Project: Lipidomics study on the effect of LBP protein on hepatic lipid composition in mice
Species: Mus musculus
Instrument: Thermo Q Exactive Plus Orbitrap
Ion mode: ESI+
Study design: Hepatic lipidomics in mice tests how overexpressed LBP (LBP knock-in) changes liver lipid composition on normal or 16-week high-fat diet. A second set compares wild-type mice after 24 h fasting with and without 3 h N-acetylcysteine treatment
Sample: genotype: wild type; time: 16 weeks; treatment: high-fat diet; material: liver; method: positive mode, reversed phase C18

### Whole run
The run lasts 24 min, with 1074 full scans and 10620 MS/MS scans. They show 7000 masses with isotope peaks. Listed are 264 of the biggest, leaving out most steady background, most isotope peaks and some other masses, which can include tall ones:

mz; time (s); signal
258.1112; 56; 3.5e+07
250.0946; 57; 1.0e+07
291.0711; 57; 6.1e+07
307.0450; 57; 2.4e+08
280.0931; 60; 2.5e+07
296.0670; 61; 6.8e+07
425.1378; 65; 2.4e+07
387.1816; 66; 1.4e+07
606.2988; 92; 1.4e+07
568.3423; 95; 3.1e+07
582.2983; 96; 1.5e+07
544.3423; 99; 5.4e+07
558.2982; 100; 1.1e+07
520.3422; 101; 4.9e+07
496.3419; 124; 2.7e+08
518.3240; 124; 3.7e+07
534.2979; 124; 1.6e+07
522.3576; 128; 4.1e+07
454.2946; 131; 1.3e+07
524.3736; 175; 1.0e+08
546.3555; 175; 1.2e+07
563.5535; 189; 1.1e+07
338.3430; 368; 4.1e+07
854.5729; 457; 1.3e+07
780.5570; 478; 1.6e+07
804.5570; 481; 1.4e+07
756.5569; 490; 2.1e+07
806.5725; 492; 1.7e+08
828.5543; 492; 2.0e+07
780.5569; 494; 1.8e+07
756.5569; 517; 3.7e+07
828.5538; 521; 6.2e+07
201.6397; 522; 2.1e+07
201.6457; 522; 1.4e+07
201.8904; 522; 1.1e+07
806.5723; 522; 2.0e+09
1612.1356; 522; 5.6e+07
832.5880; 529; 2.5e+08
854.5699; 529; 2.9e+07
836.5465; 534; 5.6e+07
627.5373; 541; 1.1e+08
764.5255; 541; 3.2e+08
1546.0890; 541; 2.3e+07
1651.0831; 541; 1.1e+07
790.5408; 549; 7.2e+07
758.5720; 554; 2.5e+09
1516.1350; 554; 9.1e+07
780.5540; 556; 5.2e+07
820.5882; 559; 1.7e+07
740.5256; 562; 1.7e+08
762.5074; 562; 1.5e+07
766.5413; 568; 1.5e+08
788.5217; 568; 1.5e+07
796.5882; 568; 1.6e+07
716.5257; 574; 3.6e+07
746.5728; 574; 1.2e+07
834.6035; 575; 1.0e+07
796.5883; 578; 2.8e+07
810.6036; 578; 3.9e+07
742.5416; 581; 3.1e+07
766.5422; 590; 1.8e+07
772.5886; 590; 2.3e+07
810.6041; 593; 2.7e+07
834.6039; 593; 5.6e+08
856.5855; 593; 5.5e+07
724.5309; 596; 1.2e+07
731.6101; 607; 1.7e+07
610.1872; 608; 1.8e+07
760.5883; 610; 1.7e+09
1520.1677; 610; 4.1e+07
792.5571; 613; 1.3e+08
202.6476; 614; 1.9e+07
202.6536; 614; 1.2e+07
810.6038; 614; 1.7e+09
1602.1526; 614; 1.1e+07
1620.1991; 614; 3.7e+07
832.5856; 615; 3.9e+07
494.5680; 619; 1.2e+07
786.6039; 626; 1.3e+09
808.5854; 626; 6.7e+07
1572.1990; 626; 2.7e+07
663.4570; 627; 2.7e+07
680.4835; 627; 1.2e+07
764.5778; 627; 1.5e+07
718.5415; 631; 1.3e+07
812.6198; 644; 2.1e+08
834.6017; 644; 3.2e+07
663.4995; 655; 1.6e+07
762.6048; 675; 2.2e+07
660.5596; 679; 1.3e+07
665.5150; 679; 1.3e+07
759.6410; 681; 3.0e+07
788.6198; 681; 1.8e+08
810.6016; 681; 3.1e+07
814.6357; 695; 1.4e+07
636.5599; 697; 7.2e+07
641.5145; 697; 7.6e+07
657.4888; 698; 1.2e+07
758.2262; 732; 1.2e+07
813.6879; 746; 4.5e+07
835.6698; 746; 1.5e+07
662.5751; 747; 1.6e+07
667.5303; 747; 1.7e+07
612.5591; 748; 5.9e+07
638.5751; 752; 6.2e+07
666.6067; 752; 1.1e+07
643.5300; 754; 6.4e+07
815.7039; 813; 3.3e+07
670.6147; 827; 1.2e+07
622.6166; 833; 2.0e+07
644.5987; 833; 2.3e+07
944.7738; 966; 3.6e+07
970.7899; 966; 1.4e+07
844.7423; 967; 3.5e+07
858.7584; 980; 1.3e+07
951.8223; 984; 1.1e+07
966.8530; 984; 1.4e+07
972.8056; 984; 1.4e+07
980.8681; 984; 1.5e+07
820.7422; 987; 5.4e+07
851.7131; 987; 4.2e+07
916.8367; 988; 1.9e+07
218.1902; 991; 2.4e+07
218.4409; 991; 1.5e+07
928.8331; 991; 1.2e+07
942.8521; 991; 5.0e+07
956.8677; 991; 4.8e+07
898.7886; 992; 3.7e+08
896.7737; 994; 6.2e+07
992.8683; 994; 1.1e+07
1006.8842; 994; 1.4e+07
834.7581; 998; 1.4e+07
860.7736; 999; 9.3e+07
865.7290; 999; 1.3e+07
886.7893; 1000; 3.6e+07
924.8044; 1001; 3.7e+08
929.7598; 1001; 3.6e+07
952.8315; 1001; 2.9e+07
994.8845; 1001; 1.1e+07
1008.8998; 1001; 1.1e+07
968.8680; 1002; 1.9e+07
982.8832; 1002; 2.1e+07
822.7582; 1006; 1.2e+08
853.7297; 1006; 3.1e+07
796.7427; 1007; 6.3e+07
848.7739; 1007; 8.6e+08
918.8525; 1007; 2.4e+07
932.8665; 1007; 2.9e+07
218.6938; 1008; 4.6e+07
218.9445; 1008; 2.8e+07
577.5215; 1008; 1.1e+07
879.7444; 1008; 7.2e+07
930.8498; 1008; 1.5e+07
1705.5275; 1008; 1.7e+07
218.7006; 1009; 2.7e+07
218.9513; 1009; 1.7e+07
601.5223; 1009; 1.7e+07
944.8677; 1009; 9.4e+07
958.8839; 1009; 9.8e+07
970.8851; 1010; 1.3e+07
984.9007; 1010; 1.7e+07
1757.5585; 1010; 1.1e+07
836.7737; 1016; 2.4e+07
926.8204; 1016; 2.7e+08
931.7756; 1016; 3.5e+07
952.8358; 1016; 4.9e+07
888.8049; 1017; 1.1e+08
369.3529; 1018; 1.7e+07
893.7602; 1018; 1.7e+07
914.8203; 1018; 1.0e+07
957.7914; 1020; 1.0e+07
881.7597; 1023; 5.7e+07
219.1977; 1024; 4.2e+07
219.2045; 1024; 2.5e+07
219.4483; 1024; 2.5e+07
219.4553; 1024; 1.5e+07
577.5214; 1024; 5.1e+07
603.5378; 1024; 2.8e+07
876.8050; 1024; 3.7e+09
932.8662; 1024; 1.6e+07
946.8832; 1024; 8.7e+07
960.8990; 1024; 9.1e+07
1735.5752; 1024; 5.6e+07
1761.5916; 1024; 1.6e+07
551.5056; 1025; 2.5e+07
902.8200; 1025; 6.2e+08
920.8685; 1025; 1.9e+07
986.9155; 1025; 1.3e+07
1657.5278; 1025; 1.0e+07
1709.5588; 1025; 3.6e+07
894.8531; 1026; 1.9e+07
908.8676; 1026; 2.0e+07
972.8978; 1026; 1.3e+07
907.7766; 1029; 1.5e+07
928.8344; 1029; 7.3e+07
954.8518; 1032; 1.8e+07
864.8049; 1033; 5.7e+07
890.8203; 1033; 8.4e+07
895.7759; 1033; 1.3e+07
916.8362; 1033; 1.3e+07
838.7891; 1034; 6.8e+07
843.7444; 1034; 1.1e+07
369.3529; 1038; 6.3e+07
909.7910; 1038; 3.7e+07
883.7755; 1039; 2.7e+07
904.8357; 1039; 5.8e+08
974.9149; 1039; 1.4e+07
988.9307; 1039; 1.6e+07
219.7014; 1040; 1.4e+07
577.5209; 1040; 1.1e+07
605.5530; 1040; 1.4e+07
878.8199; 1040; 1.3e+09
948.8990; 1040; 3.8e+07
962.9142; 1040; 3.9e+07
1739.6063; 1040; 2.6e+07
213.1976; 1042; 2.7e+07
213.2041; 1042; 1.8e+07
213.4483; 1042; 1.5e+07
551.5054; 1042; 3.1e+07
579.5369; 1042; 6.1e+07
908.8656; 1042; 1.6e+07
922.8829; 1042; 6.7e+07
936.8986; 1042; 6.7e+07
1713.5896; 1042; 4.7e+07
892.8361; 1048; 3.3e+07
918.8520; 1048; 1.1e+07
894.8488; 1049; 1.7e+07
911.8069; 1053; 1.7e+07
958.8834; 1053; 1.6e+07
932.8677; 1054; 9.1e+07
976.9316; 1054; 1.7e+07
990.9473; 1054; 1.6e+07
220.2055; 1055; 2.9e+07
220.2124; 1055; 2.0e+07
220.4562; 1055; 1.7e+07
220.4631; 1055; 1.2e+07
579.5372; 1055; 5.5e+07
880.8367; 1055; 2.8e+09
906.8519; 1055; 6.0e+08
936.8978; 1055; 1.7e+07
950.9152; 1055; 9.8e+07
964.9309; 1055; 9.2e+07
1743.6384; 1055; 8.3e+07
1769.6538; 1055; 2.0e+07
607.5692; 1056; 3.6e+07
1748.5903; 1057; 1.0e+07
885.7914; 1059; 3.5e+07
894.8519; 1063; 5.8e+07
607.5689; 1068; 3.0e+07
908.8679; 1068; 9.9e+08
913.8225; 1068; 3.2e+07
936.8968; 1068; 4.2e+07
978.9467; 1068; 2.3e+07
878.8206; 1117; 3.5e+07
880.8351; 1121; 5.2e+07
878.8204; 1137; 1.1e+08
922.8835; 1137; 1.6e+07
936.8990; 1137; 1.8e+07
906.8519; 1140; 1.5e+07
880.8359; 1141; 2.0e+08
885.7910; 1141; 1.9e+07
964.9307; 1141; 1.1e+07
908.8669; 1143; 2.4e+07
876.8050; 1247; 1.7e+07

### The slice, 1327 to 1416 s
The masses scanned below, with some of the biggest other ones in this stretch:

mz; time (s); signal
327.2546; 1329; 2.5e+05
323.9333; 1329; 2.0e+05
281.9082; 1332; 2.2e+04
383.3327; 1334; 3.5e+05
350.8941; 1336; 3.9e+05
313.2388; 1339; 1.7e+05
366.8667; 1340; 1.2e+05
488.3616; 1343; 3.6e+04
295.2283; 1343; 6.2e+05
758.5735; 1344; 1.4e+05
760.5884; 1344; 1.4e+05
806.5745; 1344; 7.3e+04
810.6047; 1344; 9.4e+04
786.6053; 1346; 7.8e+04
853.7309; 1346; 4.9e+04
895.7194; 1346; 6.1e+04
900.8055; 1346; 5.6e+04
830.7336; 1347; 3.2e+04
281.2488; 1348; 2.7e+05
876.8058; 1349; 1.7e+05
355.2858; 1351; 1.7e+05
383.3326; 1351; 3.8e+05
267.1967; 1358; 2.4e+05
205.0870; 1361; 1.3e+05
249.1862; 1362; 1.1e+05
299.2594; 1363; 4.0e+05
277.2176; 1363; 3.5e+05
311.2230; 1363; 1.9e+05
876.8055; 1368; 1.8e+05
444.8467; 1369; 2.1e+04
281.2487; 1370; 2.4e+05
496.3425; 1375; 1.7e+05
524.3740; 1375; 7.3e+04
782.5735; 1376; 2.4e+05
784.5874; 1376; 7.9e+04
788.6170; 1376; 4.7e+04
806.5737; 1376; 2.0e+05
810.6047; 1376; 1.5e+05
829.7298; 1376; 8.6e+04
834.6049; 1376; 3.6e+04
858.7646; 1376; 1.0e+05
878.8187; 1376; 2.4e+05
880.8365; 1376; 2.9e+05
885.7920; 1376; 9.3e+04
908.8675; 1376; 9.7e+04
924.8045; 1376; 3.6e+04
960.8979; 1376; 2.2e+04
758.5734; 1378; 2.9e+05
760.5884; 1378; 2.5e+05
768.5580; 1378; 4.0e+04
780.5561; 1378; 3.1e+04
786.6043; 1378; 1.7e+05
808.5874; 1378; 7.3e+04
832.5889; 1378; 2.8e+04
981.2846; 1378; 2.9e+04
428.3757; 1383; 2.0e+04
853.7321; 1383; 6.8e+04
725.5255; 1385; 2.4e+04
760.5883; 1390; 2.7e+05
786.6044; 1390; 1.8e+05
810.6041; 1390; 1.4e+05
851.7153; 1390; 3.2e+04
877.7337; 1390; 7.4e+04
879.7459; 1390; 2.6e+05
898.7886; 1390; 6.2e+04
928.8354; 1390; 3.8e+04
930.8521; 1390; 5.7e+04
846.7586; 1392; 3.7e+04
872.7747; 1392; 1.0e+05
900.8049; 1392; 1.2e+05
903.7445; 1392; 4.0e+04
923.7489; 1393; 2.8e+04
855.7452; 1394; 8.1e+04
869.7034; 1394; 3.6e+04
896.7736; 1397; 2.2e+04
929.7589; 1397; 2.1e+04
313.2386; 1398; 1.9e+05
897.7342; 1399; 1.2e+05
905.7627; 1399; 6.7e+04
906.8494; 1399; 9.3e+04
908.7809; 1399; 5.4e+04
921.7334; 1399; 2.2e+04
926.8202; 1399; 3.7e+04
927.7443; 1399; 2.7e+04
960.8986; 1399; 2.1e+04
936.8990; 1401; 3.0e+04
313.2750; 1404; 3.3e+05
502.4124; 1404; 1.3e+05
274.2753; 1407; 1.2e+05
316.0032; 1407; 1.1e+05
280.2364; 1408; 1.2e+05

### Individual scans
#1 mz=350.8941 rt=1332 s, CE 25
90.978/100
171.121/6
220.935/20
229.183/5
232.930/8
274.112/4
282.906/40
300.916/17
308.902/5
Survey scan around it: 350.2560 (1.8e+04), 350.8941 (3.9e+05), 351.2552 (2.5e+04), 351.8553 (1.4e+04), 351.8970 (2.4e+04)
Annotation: Reads as inorganic or metal-containing ion.

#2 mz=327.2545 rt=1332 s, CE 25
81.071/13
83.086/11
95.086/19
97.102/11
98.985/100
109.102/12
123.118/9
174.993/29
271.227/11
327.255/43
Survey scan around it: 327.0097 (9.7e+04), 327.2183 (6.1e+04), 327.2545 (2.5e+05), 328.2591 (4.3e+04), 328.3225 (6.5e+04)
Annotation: The ion is C19H35O4+. A better scan would help confirm this. The spectrum may be mixed.

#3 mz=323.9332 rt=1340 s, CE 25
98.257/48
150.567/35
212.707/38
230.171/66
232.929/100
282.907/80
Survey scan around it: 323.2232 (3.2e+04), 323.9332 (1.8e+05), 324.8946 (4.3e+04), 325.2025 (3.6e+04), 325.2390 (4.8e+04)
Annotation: Reads as inorganic or metal-containing ion. A better scan would help confirm this.

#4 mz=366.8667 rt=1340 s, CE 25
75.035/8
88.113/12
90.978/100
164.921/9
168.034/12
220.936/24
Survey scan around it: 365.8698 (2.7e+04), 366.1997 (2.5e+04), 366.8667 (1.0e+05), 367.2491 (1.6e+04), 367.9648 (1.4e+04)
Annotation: Reads as inorganic or metal-containing ion. A better scan would help confirm this.

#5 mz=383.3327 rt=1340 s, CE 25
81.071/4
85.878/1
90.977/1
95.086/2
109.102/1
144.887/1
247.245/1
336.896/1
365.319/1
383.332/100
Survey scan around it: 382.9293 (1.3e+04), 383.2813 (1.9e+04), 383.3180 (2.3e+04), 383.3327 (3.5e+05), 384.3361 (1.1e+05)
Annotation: Tentative composition C27H43O+.

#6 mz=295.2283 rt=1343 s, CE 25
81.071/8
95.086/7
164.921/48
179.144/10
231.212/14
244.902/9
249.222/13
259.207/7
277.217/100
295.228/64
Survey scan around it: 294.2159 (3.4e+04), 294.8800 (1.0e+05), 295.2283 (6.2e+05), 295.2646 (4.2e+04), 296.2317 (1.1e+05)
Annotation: C18H31O3+; most likely C18H30O3 as [M+H]+. No structure assigned.

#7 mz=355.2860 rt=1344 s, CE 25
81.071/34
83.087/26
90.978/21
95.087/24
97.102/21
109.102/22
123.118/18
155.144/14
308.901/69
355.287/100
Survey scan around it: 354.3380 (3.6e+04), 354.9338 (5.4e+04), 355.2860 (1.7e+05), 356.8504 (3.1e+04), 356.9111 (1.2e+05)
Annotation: The ion is C21H39O4+. A better scan would help confirm this.
Annotated peaks:
- 355.287 precursor
- 155.144 C10H19O+
- 123.118 C9H15+
- 109.102 C8H13+
- 97.102 C7H13+
- 95.087 C7H11+
- 83.087 C6H11+
- 81.071 C6H9+

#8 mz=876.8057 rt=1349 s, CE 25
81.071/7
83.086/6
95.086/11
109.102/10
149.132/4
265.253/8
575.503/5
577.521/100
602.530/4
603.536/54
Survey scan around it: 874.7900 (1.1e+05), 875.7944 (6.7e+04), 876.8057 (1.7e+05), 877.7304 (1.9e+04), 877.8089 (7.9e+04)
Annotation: triacylglycerol; TG 52:2; C55H102O6; [M+NH4]+.
Annotated peaks:
- 109.102 C8H13+
- 95.086 C7H11+
- 83.086 C6H11+
- 81.071 C6H9+

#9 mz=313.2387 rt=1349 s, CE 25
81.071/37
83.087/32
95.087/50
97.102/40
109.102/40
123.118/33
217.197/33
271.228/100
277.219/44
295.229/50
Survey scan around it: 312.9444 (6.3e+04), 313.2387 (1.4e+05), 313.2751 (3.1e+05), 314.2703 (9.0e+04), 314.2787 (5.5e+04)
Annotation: The ion is C18H33O4+.
Annotated peaks:
- 295.229 C18H31O3+ (H2O lost)
- 277.219 C18H29O2+ (2 H2O lost)
- 271.228 C16H31O3+ (C2H2O lost)
- 217.197 C16H25+
- 123.118 C9H15+
- 109.102 C8H13+
- 97.102 C7H13+
- 95.087 C7H11+
- 83.087 C6H11+
- 81.071 C6H9+

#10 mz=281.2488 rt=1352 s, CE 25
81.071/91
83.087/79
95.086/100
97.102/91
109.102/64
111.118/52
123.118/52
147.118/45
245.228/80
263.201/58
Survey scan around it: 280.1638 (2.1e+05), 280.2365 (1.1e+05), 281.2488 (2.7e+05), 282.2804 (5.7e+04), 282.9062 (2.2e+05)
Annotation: The ion is C18H33O2+. Likely class: Fatty Acyls.
Annotated peaks:
- 245.228 C18H29+ (2 H2O lost)
- 147.118 C11H15+
- 123.118 C9H15+
- 111.118 C8H15+
- 109.102 C8H13+
- 97.102 C7H13+
- 95.086 C7H11+
- 83.087 C6H11+
- 81.071 C6H9+

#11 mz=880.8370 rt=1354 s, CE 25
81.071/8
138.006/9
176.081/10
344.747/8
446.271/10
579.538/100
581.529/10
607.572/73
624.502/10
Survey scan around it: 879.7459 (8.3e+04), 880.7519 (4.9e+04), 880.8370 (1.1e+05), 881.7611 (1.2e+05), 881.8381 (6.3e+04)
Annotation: Lipid: TG 52:0 (C55H106O6, [M+NH4]+).
Annotated peaks:
- 607.572 C39H75O4+
- 579.538 C37H71O4+
- 81.071 C6H9+

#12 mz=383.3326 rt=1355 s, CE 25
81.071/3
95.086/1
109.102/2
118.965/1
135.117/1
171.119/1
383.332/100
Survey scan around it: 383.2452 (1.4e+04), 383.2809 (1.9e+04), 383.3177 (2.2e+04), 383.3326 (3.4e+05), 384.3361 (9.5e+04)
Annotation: The ion is C27H43O+.
Annotated peaks:
- 383.332 precursor
- 171.119 C13H15+
- 135.117 C10H15+
- 109.102 C8H13+
- 95.086 C7H11+
- 81.071 C6H9+

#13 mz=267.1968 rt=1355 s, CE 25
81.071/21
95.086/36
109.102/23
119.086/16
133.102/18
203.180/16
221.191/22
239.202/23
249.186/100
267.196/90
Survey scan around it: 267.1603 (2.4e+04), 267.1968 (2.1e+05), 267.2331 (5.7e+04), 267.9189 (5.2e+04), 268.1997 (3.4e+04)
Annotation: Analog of FA 18:2;O; mass difference -30.0470, -C2H6. (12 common, 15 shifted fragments) Ion C16H27O3+, neutral C16H26O3. The scaffold is a hypothesis.
Annotated peaks:
- 267.196 precursor
- 249.186 C16H25O2+ (H2O lost)
- 203.180 C15H23+ (CH2O2 + H2O lost)
- 133.102 C10H13+
- 119.086 C9H11+
- 109.102 C8H13+
- 95.086 C7H11+
- 81.071 C6H9+

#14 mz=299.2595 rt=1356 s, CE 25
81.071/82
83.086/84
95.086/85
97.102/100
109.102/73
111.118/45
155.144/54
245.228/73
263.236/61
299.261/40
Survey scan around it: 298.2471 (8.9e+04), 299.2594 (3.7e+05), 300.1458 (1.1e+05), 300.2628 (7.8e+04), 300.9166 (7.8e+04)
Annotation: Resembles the [M+H]+ spectrum of FA 18:2 (m/z 281.2475); the precursor differs by +H2O. (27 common, 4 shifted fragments) That gives C18H35O3+. Likely change: water added: a hydrated form, or a less dehydrated ion of the same compound. The link is tentative.
Annotated peaks:
- 299.261 precursor
- 245.228 C18H29+ (3 H2O lost)
- 155.144 C10H19O+
- 111.118 C8H15+
- 109.102 C8H13+
- 97.102 C7H13+
- 95.086 C7H11+
- 83.086 C6H11+
- 81.071 C6H9+

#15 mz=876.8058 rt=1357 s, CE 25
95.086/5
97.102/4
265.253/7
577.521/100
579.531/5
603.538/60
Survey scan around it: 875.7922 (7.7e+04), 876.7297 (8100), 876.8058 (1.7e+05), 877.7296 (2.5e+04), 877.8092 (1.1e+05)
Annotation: [M+NH4]+ of TG 52:2, C55H102O6 (rule-based lipid annotation).
Annotated peaks:
- 603.538 C39H71O4+
- 97.102 C7H13+
- 95.086 C7H11+

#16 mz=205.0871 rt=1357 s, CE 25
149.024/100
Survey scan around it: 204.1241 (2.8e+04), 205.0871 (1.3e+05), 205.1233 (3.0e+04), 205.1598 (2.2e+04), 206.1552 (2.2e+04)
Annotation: The ion is C12H13O3+.
Annotated peaks:
- 149.024 C8H5O3+ (C4H8 lost)

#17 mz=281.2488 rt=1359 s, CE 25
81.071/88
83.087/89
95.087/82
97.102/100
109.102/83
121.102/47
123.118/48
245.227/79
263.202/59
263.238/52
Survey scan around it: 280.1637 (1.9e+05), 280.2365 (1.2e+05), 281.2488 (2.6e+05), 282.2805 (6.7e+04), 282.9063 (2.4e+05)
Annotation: The ion is C18H33O2+. Likely class: Fatty Acyls.
Annotated peaks:
- 123.118 C9H15+
- 121.102 C9H13+
- 109.102 C8H13+
- 97.102 C7H13+
- 95.087 C7H11+
- 83.087 C6H11+
- 81.071 C6H9+

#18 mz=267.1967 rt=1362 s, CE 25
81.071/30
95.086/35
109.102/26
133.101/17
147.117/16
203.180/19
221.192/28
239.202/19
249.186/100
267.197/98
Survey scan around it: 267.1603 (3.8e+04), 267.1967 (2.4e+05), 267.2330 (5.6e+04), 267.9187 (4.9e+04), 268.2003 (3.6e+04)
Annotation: The ion is C16H27O3+.
Annotated peaks:
- 267.197 precursor
- 249.186 C16H25O2+ (H2O lost)
- 239.202 C15H27O2+ (CO lost)
- 221.192 C15H25O+ (CH2O2 lost)
- 203.180 C15H23+ (CH2O2 + H2O lost)
- 147.117 C11H15+
- 109.102 C8H13+
- 95.086 C7H11+
- 81.071 C6H9+

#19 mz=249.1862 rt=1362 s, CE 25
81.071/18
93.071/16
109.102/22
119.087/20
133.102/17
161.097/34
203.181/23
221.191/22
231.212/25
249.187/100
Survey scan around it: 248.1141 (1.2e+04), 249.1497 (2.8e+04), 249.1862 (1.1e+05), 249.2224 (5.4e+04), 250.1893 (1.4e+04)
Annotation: The ion is C16H25O2+.
Annotated peaks:
- 249.187 precursor
- 221.191 C15H25O+ (CO lost)
- 203.181 C15H23+ (CH2O2 lost)
- 161.097 C11H13O+ (C5H12O lost)
- 133.102 C10H13+
- 119.087 C9H11+
- 109.102 C8H13+
- 93.071 C7H9+
- 81.071 C6H9+

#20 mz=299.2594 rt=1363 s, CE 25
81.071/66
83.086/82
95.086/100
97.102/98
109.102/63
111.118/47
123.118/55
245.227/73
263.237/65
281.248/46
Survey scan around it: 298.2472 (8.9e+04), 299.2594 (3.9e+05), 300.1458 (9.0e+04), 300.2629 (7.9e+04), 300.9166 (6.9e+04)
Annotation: The ion is C18H35O3+.
Annotated peaks:
- 123.118 C9H15+
- 111.118 C8H15+
- 109.102 C8H13+
- 97.102 C7H13+
- 95.086 C7H11+
- 83.086 C6H11+
- 81.071 C6H9+

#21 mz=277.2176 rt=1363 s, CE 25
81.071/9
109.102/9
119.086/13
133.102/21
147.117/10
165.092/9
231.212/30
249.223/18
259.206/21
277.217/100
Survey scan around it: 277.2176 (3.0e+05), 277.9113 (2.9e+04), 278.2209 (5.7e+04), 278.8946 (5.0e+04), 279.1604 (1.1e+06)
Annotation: The ion is C18H29O2+.
Annotated peaks:
- 277.217 precursor
- 249.223 C17H29O+ (CO lost)
- 231.212 C17H27+ (CH2O2 lost)
- 165.092 C10H13O2+
- 147.117 C11H15+
- 133.102 C10H13+
- 119.086 C9H11+
- 109.102 C8H13+
- 81.071 C6H9+

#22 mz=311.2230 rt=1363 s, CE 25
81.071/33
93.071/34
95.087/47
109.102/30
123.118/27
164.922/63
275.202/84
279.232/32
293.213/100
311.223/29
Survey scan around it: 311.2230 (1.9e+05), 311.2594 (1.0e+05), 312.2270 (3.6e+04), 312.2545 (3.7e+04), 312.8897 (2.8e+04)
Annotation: The ion is C18H31O4+.
Annotated peaks:
- 311.223 precursor
- 293.213 C18H29O3+ (H2O lost)
- 275.202 C18H27O2+ (2 H2O lost)
- 123.118 C9H15+
- 109.102 C8H13+
- 95.087 C7H11+
- 93.071 C7H9+
- 81.071 C6H9+

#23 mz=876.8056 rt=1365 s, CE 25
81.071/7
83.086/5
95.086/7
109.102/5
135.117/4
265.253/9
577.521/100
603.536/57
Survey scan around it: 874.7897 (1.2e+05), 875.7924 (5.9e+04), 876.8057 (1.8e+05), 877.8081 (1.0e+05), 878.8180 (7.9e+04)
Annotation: triacylglycerol; TG 52:2; C55H102O6; [M+NH4]+. Only the total of carbons and double bonds is known.
Annotated peaks:
- 135.117 C10H15+
- 109.102 C8H13+
- 95.086 C7H11+
- 83.086 C6H11+
- 81.071 C6H9+

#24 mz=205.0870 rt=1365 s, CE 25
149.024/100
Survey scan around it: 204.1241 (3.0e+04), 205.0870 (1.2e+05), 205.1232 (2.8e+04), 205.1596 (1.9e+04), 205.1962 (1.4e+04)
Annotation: The ion is C12H13O3+.
Annotated peaks:
- 149.024 C8H5O3+ (C4H8 lost)

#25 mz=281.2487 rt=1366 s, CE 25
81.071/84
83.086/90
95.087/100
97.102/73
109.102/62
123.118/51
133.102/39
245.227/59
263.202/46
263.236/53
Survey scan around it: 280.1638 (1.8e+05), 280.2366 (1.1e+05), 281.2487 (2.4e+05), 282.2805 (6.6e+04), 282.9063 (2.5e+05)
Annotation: The ion is C18H33O2+.
Annotated peaks:
- 133.102 C10H13+
- 123.118 C9H15+
- 109.102 C8H13+
- 97.102 C7H13+
- 95.087 C7H11+
- 83.086 C6H11+
- 81.071 C6H9+

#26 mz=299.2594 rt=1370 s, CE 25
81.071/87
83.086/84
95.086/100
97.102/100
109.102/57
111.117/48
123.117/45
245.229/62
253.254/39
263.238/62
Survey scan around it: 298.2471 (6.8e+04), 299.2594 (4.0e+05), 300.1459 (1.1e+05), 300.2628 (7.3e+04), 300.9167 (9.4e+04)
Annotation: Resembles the [M+H]+ spectrum of FA 18:2 (m/z 281.2475); the precursor differs by +H2O. 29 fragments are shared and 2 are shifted. That gives C18H35O3+. The link is tentative.
Annotated peaks:
- 245.229 C18H29+ (3 H2O lost)
- 123.117 C9H15+
- 111.117 C8H15+
- 109.102 C8H13+
- 97.102 C7H13+
- 95.086 C7H11+
- 83.086 C6H11+
- 81.071 C6H9+

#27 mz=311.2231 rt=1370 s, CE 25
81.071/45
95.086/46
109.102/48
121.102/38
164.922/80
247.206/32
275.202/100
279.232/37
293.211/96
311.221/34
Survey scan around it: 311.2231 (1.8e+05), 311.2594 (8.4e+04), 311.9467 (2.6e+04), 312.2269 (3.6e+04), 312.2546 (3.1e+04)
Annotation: The ion is C18H31O4+.
Annotated peaks:
- 311.221 precursor
- 275.202 C18H27O2+ (2 H2O lost)
- 121.102 C9H13+
- 109.102 C8H13+
- 95.086 C7H11+
- 81.071 C6H9+

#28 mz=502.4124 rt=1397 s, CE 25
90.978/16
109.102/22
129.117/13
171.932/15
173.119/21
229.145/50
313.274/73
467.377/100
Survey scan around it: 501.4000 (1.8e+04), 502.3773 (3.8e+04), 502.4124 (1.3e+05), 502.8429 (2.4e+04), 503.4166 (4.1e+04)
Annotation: Tentative composition C28H56NO6+.
Annotated peaks:
- 467.377 C28H51O5+ (H2O + NH3 lost)
- 229.145 C12H21O4+
- 173.119 C9H17O3+
- 109.102 C8H13+

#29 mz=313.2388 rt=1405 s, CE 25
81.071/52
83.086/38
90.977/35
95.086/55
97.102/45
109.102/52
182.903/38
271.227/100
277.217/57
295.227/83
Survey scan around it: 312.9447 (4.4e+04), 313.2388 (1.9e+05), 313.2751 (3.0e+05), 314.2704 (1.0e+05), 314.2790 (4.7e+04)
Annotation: Tentative composition C18H33O4+. The spectrum may be mixed.
Annotated peaks:
- 109.102 C8H13+
- 97.102 C7H13+
- 95.086 C7H11+
- 83.086 C6H11+
- 81.071 C6H9+

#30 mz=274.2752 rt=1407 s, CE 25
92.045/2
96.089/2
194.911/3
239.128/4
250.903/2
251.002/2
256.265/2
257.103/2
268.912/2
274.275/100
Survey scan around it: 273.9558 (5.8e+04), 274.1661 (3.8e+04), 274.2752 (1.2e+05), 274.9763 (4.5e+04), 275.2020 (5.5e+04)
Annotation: Tentative composition C16H36NO2+. The spectrum may be mixed.

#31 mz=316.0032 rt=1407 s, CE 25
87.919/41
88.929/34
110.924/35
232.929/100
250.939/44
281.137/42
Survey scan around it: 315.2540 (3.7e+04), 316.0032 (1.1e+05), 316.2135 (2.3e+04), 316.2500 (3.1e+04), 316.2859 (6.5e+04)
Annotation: Reads as inorganic or metal-containing ion. A better scan would help confirm this. The spectrum may be mixed.

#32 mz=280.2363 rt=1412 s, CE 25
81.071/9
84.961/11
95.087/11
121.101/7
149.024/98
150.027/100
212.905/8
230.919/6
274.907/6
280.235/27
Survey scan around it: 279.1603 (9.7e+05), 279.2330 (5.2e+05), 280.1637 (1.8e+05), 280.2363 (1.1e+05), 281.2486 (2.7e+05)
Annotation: The ion is C18H31O2+. The selected precursor is its M+1 isotope peak. The spectrum may be mixed.

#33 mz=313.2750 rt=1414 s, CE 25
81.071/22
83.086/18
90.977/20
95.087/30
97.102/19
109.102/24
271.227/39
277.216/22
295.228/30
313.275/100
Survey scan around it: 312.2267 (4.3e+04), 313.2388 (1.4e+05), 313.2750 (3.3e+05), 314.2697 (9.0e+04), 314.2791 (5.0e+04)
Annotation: The ion is C19H37O3+. Possibly formed in the source.
Annotated peaks:
- 313.275 precursor
- 109.102 C8H13+
- 97.102 C7H13+
- 95.087 C7H11+
- 83.086 C6H11+
- 81.071 C6H9+

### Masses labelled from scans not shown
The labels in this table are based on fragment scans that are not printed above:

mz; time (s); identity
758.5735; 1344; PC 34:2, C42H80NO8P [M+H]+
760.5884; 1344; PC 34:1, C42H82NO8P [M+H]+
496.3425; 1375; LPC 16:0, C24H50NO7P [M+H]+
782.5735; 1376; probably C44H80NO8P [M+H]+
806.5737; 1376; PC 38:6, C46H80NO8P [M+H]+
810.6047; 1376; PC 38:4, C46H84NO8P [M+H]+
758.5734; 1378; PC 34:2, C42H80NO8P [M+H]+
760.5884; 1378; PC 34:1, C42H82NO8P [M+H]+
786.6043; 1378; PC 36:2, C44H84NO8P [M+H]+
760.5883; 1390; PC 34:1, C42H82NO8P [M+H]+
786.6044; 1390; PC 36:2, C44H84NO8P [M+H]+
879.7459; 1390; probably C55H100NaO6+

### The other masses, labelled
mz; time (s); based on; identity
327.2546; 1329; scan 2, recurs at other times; probably C19H35O4+ (the spectrum may be mixed) (perhaps background, or a peak's tail)
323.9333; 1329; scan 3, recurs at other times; probably an inorganic or metal-containing ion (perhaps background, or a peak's tail)
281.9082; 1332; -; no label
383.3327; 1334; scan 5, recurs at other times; tentatively C27H43O+ (perhaps background, or a peak's tail)
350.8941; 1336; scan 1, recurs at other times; probably an inorganic or metal-containing ion (perhaps background, or a peak's tail)
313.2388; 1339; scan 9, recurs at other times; C18H33O4+ (perhaps background, or a peak's tail)
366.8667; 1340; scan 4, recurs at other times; probably an inorganic or metal-containing ion (perhaps background, or a peak's tail)
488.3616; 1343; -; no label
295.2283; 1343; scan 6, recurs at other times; probably C18H30O3 [M+H]+ (perhaps background, or a peak's tail)
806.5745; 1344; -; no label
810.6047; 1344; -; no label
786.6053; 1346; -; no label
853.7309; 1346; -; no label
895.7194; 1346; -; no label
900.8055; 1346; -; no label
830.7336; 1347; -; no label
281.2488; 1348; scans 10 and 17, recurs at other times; C18H33O2+ (perhaps background, or a peak's tail)
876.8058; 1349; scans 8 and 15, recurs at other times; TG 52:2, C55H102O6 [M+NH4]+ (perhaps background, or a peak's tail)
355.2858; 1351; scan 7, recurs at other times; probably C21H39O4+ (perhaps background, or a peak's tail)
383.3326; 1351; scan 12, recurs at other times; C27H43O+ (perhaps background, or a peak's tail)
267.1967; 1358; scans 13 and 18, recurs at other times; C16H27O3+ (perhaps background, or a peak's tail)
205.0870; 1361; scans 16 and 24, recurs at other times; C12H13O3+ (perhaps background, or a peak's tail)
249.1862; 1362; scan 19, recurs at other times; C16H25O2+ (perhaps background, or a peak's tail)
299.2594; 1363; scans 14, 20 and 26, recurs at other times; C18H35O3+ (perhaps background, or a peak's tail)
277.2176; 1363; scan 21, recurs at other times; C18H29O2+ (perhaps background, or a peak's tail)
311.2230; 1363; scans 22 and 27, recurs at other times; C18H31O4+ (perhaps background, or a peak's tail)
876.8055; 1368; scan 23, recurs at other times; TG 52:2, C55H102O6 [M+NH4]+ (perhaps background, or a peak's tail)
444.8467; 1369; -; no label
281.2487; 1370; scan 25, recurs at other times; C18H33O2+ (perhaps background, or a peak's tail)
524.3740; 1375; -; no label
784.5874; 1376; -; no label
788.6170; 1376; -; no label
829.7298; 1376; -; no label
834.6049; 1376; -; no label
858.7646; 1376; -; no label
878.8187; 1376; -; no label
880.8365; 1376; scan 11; TG 52:0, C55H106O6 [M+NH4]+
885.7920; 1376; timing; probably [M+Na]+ of the molecule that gives 880.8365 (TG 52:0)
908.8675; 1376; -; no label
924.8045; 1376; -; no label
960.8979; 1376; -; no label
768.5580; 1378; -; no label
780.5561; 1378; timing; probably [M+Na]+ of the molecule that gives 758.5734 (PC 34:2)
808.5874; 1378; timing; probably [M+Na]+ of the molecule that gives 786.6043 (PC 36:2)
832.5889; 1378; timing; probably [M+Na]+ of the molecule that gives 810.6047 (PC 38:4)
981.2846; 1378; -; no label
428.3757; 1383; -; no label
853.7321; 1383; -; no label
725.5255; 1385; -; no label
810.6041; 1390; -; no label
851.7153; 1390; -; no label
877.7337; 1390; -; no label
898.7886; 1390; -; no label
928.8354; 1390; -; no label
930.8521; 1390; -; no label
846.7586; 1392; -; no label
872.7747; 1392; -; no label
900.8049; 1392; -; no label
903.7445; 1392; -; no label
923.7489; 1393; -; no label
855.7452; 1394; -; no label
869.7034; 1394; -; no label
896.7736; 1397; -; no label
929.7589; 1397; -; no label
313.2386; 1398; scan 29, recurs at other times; tentatively C18H33O4+ (the spectrum may be mixed) (perhaps background, or a peak's tail)
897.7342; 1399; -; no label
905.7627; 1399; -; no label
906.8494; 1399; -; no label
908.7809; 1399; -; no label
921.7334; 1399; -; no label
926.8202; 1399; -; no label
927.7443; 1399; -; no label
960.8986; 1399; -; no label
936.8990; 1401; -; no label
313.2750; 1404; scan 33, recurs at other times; C19H37O3+ (perhaps background, or a peak's tail)
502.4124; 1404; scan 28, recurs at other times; tentatively C28H56NO6+ (perhaps background, or a peak's tail)
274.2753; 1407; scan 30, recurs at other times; tentatively C16H36NO2+ (the spectrum may be mixed) (perhaps background, or a peak's tail)
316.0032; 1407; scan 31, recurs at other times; probably an inorganic or metal-containing ion (perhaps background, or a peak's tail)
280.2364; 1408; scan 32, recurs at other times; perhaps an isotope peak of C18H31O2+ (perhaps background, or a peak's tail)

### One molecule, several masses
- At 1376 s, 2 masses probably come from one molecule, TG 52:0 (C55H106O6): 880.8365 [M+NH4]+ and 885.7920 [M+Na]+.
- At 1376 s, 2 masses probably come from one molecule, PC 38:4 (C46H84NO8P): 810.6047 [M+H]+ and 832.5889 [M+Na]+.
- At 1378 s, 2 masses probably come from one molecule, PC 34:2 (C42H80NO8P): 758.5734 [M+H]+ and 780.5561 [M+Na]+.
- At 1378 s, 2 masses probably come from one molecule, PC 36:2 (C44H84NO8P): 786.6043 [M+H]+ and 808.5874 [M+Na]+.